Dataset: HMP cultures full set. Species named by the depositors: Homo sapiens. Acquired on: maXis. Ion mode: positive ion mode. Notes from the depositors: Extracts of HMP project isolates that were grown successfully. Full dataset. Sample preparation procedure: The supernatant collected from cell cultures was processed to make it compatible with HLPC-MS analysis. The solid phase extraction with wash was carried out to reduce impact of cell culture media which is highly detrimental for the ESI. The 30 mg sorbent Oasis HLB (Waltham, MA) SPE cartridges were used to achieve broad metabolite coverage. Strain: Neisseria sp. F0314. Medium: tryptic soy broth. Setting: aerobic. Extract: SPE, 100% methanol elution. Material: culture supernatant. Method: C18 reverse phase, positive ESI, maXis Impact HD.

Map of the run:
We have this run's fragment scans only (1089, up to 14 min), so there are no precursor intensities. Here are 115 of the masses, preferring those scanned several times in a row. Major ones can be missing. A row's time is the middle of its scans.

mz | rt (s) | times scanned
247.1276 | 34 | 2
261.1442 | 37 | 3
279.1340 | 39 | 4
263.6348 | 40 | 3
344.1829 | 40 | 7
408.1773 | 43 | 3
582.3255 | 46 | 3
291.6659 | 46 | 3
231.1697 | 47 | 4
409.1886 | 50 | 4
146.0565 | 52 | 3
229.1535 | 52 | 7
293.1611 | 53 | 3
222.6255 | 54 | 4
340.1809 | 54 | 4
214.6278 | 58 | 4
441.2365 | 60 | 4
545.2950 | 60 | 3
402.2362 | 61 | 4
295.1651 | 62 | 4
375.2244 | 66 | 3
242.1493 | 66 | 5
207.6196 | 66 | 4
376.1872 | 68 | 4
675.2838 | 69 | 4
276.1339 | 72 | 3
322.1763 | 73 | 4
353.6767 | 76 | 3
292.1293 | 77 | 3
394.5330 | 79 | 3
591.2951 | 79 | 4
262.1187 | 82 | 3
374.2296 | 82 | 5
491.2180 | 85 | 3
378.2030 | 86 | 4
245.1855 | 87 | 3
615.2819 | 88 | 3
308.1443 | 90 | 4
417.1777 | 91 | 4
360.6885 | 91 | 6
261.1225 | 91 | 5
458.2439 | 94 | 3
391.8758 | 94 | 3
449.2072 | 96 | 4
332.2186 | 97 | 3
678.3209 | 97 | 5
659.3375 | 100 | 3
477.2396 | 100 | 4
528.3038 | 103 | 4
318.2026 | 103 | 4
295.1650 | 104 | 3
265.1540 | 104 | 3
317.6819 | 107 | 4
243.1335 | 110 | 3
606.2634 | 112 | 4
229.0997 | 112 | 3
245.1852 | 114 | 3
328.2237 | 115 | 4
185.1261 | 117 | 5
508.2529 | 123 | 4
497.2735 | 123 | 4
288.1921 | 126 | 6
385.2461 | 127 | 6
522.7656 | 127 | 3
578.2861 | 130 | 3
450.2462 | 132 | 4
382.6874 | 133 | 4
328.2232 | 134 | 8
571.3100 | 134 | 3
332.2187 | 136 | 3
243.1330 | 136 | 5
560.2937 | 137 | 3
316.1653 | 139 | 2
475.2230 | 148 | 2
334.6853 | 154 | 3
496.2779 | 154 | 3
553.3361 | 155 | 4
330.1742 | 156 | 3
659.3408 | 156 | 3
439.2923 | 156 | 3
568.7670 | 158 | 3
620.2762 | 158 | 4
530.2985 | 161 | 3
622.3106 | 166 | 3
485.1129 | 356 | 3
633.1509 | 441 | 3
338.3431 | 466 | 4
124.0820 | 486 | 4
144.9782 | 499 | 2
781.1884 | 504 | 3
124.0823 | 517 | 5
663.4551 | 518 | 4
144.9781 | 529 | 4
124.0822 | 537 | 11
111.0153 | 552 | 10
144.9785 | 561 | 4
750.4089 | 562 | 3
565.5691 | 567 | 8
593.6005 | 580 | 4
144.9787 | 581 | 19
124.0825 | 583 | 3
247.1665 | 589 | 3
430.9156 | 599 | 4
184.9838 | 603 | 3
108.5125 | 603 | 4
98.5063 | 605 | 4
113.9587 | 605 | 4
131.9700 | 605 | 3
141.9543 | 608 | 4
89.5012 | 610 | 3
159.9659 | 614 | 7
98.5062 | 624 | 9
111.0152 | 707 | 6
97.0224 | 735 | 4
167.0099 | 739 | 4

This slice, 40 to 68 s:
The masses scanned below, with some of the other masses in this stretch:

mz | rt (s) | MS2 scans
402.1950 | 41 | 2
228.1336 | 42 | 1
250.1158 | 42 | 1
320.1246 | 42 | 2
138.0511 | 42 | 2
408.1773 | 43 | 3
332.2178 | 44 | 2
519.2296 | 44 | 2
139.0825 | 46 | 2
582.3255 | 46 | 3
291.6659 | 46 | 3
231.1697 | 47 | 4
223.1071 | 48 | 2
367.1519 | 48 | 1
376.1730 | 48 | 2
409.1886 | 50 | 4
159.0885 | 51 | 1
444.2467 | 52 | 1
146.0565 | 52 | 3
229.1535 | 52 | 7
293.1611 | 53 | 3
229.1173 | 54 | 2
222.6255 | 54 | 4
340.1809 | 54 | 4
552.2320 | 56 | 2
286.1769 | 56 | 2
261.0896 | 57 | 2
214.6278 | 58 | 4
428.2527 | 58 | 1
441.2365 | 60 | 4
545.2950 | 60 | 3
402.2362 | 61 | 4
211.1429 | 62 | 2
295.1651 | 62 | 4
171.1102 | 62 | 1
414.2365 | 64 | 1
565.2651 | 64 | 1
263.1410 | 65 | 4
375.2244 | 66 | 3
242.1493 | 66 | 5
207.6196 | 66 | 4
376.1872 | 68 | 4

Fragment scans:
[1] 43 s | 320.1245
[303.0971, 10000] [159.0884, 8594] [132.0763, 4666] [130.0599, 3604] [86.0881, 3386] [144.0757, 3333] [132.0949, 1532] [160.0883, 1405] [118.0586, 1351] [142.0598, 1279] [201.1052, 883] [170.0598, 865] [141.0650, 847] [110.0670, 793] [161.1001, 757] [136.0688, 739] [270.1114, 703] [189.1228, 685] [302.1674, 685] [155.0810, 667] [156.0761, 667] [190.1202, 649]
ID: C15H18N3O5+; most likely C15H17N3O5 as [M+H]+. No structure assigned. (p = 0.95). Likely class: Carboxylic acids and derivatives.
Peak formulas, by exact mass: m/z 303.0971 C15H15N2O5+ (NH3 lost); m/z 170.0598 C11H8NO+ (C4H10N2O4 lost); m/z 160.0883 C11H12O+•; m/z 156.0761 C6H10N3O2+ (C9H8O3 lost); m/z 155.0810 C7H11N2O2+ (C8H7NO3 lost); m/z 144.0757 C5H10N3O2+ (C10H8O3 lost); m/z 142.0598 C5H8N3O2+ (C10H10O3 lost); m/z 141.0650 C6H9N2O2+ (C9H9NO3 lost); m/z 132.0763 C4H10N3O2+ (C11H8O3 lost); m/z 130.0599 C4H8N3O2+ (C11H10O3 lost)
Candidates for C15H17N3O5 [M+H]+, with the chance of each: Tryptophyl-Aspartate, NC(Cc1c[nH]c2ccccc12)C(=O)NC(CC(=O)O)C(=O)O: 0.38; CC(NC(=O)C(N)Cc1c[nH]c2ccccc12)(C(=O)O)C(=O)O (in silico): 0.05; none of these: 0.57

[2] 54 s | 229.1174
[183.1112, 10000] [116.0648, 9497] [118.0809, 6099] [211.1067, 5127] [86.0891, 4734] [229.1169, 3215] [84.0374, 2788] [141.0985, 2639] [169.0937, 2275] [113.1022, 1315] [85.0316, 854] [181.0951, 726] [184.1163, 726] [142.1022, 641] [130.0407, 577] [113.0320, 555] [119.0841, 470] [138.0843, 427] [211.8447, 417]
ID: Composition C10H17N2O4+; not identified further. This scan alone may not settle the call. Some main peaks are unassigned, so the spectrum may be mixed.

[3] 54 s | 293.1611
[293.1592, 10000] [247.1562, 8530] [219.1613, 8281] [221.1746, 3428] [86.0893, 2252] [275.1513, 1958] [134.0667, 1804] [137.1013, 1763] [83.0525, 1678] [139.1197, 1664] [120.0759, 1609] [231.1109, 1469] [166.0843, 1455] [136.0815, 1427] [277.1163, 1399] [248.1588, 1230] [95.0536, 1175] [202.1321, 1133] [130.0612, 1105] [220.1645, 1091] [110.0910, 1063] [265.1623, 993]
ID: Composition C14H21N4O3+; not identified further. This scan alone may not settle the call.

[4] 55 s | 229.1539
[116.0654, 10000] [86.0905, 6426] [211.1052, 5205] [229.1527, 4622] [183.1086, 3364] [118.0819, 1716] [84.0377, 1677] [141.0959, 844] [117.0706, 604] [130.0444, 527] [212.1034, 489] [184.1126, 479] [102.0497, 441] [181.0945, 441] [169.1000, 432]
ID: Composition C11H21N2O3+; not identified further. This scan alone may not settle the call. Some main peaks are unassigned, so the spectrum may be mixed.

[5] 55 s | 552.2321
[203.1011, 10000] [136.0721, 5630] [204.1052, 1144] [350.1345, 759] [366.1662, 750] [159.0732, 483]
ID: Tentatively CC(NC(=O)C(N)CC(=O)O)C(=O)NC(Cc1ccc(O)cc1)C(=O)N1CCCC1C(=O)NC(CO)C(=O)O or a related isomer (C24H33N5O10, [M+H]+). (p = 0.55).
Peak formulas, by exact mass: m/z 350.1345 C16H20N3O6+; m/z 203.1011 C8H15N2O4+; m/z 136.0721 C3H10N3O3+

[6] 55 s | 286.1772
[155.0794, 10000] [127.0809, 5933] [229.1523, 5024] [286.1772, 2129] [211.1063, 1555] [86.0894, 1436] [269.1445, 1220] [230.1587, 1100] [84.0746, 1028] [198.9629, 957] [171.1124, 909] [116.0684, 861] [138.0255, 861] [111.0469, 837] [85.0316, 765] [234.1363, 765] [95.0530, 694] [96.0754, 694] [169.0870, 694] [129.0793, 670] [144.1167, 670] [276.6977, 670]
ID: Composition C13H24N3O4+; not identified further. This scan alone may not settle the call. Some main peaks are unassigned, so the spectrum may be mixed.

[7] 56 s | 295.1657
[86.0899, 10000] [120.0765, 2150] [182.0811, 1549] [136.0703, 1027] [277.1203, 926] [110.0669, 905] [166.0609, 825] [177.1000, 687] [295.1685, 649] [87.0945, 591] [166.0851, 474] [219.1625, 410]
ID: C15H23N2O4+; most likely C15H22N2O4 as [M+H]+. No structure assigned. Some main peaks are unassigned, so the spectrum may be mixed.

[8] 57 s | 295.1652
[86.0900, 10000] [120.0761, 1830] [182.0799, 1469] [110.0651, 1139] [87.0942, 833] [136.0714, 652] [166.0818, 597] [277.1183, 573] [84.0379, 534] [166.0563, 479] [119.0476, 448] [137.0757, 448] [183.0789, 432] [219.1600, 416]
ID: Composition C15H23N2O4+; not identified further. Some main peaks are unassigned, so the spectrum may be mixed.

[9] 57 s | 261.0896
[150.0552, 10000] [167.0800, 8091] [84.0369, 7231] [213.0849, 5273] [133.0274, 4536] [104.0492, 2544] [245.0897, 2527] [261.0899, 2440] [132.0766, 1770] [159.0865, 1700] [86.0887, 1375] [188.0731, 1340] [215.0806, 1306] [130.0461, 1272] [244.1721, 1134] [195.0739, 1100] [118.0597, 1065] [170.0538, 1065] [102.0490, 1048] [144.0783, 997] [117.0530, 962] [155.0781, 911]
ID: Mass differences fit CH4S to 213.0849. By mass alone: 104.0492 C7H6N+.

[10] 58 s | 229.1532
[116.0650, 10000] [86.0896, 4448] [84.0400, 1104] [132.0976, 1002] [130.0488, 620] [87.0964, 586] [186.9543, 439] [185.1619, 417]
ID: Tentative composition C11H21N2O3+. This scan alone may not settle the call. Some main peaks are unassigned, so the spectrum may be mixed.

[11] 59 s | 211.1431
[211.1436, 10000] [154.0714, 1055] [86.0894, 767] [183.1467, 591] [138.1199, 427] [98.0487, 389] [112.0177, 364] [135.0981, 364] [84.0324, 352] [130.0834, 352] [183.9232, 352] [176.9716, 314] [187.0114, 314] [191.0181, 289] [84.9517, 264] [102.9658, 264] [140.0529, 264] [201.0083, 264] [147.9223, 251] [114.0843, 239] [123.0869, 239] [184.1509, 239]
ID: Tentative composition C11H19N2O2+. This scan alone may not settle the call.

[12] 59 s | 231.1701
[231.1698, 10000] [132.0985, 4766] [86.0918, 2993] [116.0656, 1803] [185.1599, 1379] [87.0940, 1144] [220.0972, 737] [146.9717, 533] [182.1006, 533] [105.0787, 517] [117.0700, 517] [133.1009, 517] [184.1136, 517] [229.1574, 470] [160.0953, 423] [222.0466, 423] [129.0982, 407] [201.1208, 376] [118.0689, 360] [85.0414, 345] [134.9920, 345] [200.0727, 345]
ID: Composition C11H23N2O3+; not identified further. This scan alone may not settle the call. Some main peaks are unassigned, so the spectrum may be mixed.

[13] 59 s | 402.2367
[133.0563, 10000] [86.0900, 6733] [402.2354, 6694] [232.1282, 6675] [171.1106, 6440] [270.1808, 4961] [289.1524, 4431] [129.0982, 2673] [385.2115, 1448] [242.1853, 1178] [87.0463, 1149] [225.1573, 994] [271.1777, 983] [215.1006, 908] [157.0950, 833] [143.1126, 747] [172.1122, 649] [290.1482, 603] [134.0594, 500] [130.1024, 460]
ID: C17H32N5O6+; most likely C17H31N5O6 as [M+H]+. No structure assigned. (p = 0.80).
Peak formulas, by exact mass: m/z 402.2354 precursor; m/z 290.1482 C15H20N3O3+; m/z 270.1808 C13H24N3O3+ (C4H8N2O3 lost); m/z 242.1853 C12H24N3O2+ (C5H8N2O4 lost); m/z 232.1282 C9H18N3O4+ (C8H14N2O2 lost)

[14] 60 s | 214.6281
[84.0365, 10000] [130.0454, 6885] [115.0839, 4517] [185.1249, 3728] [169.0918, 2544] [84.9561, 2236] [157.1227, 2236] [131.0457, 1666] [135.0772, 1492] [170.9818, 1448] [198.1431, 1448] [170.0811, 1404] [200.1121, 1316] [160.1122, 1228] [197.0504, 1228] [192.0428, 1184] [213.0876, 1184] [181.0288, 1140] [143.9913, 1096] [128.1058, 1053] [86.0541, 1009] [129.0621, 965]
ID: No confident match or formula.

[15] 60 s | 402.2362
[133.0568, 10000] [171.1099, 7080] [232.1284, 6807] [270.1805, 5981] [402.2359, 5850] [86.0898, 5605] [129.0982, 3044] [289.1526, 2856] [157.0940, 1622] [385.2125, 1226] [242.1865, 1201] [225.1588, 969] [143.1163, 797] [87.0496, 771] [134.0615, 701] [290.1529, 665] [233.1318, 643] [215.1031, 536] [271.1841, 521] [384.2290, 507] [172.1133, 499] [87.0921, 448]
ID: C17H32N5O6+; most likely C17H31N5O6 as [M+H]+. No structure assigned. (p = 0.80).
Peak formulas, by exact mass: m/z 402.2359 precursor; m/z 289.1526 C16H21N2O3+; m/z 270.1805 C13H24N3O3+ (C4H8N2O3 lost); m/z 242.1865 C12H24N3O2+ (C5H8N2O4 lost); m/z 232.1284 C9H18N3O4+ (C8H14N2O2 lost); m/z 225.1588 C12H21N2O2+ (C5H11N3O4 lost); m/z 215.1031 C9H15N2O4+ (C8H17N3O2 lost)

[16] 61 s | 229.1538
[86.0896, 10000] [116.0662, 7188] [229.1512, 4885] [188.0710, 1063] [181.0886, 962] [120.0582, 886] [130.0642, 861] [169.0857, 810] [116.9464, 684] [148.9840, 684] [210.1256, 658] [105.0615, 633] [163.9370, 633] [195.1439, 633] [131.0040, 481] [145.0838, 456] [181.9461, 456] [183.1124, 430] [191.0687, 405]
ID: Composition C11H21N2O3+; not identified further. This scan alone may not settle the call. Some main peaks are unassigned, so the spectrum may be mixed.

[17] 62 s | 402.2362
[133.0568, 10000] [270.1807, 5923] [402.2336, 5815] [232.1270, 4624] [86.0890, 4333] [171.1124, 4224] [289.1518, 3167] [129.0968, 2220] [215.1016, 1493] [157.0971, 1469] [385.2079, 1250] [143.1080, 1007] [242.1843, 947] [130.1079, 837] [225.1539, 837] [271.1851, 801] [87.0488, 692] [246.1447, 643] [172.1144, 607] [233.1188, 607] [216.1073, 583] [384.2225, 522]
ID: C17H32N5O6+; most likely C17H31N5O6 as [M+H]+. No structure assigned. (p = 0.78).
Peak formulas, by exact mass: m/z 402.2336 precursor; m/z 385.2079 C17H29N4O6+ (NH3 lost); m/z 384.2225 C17H30N5O5+ (H2O lost); m/z 270.1807 C13H24N3O3+ (C4H8N2O3 lost); m/z 246.1447 C10H20N3O4+ (C7H12N2O2 lost); m/z 242.1843 C12H24N3O2+ (C5H8N2O4 lost); m/z 232.1270 C9H18N3O4+ (C8H14N2O2 lost); m/z 225.1539 C7H21N4O4+ (C10H11NO2 lost); m/z 215.1016 C9H15N2O4+ (C8H17N3O2 lost); m/z 171.1124 C8H15N2O2+; m/z 157.0971 C7H13N2O2+

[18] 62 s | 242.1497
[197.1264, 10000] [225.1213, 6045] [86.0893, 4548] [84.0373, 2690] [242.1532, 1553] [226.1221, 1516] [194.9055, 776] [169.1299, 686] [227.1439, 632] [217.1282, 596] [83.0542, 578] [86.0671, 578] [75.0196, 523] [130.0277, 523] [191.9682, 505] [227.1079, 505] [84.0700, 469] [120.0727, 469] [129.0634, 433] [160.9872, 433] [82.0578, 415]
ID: C11H20N3O3+; most likely C11H19N3O3 as [M+H]+. No structure assigned. (p = 0.72).
Peak formulas, by exact mass: m/z 225.1213 C11H17N2O3+ (NH3 lost); m/z 197.1264 C10H17N2O2+ (CH3NO lost)

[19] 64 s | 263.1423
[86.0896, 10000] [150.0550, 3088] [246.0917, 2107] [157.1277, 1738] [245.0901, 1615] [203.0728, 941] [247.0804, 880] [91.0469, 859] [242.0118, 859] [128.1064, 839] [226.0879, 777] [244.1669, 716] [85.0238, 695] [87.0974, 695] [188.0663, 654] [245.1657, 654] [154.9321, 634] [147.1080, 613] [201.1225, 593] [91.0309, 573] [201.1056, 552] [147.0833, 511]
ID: Tentative composition C11H23N2O3S+. This scan alone may not settle the call. Some main peaks are unassigned, so the spectrum may be mixed.

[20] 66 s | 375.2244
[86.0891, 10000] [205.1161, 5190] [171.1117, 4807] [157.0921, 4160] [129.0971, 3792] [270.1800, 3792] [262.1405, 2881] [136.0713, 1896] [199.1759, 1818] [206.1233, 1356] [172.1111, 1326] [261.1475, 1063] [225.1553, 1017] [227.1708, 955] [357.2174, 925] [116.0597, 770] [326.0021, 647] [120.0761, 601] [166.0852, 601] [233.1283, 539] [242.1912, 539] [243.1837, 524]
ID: C16H31N4O6+; most likely C16H30N4O6 as [M+H]+. No structure assigned. This scan alone may not settle the call. (p = 0.88).
Peak formulas, by exact mass: m/z 270.1800 C13H24N3O3+ (C3H7NO3 lost); m/z 261.1475 C14H19N3O2+•; m/z 233.1283 C13H17N2O2+; m/z 225.1553 C7H21N4O4+ (C9H10O2 lost); m/z 205.1161 C8H17N2O4+ (C8H14N2O2 lost); m/z 172.1111 C12H14N+; m/z 171.1117 C8H15N2O2+; m/z 166.0852 C9H12NO2+; m/z 136.0713 C3H10N3O3+; m/z 120.0761 C3H10N3O2+

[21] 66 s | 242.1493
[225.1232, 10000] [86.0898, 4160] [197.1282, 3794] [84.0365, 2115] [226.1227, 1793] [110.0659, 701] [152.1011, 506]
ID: Tentatively CC(C)CC1NC(=O)C(CCC(N)=O)NC1=O or a related isomer (C11H19N3O3, [M+H]+). (p = 0.63). Likely class: Carboxylic acids and derivatives. This scan alone may not settle the call.
Peak formulas, by exact mass: m/z 225.1232 C11H17N2O3+ (NH3 lost); m/z 197.1282 C10H17N2O2+ (CH3NO lost)

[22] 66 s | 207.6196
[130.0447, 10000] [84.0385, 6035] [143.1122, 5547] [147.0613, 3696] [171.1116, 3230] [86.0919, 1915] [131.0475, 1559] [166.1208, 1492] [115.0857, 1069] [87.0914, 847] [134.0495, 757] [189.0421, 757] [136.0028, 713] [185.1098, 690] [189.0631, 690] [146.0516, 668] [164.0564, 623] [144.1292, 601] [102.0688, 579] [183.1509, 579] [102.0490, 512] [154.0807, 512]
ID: Not annotated.

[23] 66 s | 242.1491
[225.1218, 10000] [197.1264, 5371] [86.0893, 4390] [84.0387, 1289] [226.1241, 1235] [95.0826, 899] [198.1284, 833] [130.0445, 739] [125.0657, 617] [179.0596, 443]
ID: C11H20N3O3+; most likely C11H19N3O3 as [M+H]+. No structure assigned. This scan alone may not settle the call. (p = 0.77).
Peak formulas, by exact mass: m/z 225.1218 C11H17N2O3+ (NH3 lost); m/z 197.1264 C10H17N2O2+ (CH3NO lost)

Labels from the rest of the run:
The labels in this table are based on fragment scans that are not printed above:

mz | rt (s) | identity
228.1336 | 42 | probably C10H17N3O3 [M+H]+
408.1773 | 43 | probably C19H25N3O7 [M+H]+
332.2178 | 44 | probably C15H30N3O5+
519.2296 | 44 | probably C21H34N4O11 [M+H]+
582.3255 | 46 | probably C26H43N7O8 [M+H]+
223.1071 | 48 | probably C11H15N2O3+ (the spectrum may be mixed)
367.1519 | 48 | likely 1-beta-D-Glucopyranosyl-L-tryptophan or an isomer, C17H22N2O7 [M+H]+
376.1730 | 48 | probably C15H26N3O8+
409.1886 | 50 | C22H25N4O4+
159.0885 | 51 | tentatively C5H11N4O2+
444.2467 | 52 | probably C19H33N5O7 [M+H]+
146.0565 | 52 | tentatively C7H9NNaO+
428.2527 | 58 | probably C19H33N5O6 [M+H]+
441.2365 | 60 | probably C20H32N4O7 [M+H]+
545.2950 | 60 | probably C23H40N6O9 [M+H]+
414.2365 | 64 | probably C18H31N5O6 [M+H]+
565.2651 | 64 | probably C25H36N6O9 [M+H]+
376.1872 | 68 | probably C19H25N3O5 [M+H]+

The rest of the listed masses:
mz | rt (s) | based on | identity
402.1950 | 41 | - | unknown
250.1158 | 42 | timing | probably [M+Na]+ of the molecule that gives 228.1336 (C10H17N3O3)
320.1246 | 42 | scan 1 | probably C15H17N3O5 [M+H]+
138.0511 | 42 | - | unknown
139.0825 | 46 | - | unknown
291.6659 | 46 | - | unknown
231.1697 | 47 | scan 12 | probably C11H23N2O3+ (the spectrum may be mixed)
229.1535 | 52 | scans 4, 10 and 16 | probably C11H21N2O3+ (the spectrum may be mixed)
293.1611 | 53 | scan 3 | probably C14H21N4O3+
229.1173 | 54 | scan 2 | probably C10H17N2O4+ (the spectrum may be mixed)
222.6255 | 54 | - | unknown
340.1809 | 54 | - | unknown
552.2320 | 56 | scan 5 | tentatively CC(NC(=O)C(N)CC(=O)O)C(=O)NC(Cc1ccc(O)cc1)C(=O)N1CCCC1C(=O)NC(CO)C(=O)O or an isomer, C24H33N5O10 [M+H]+
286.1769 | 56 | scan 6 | probably C13H24N3O4+ (the spectrum may be mixed)
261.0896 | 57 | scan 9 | unknown
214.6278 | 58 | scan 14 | unknown
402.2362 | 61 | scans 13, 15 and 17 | probably C17H31N5O6 [M+H]+
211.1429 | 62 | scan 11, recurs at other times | tentatively C11H19N2O2+ (perhaps background, or a peak's tail)
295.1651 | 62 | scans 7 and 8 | probably C15H22N2O4 [M+H]+ (the spectrum may be mixed)
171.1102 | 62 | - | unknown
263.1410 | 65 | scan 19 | tentatively C11H23N2O3S+ (the spectrum may be mixed)
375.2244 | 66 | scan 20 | probably C16H30N4O6 [M+H]+
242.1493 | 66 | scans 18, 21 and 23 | tentatively CC(C)CC1NC(=O)C(CCC(N)=O)NC1=O or an isomer, C11H19N3O3 [M+H]+
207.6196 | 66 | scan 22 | unknown

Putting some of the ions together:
- At 42 s, 2 masses probably come from one molecule, C10H17N3O3: 228.1336 [M+H]+ and 250.1158 [M+Na]+.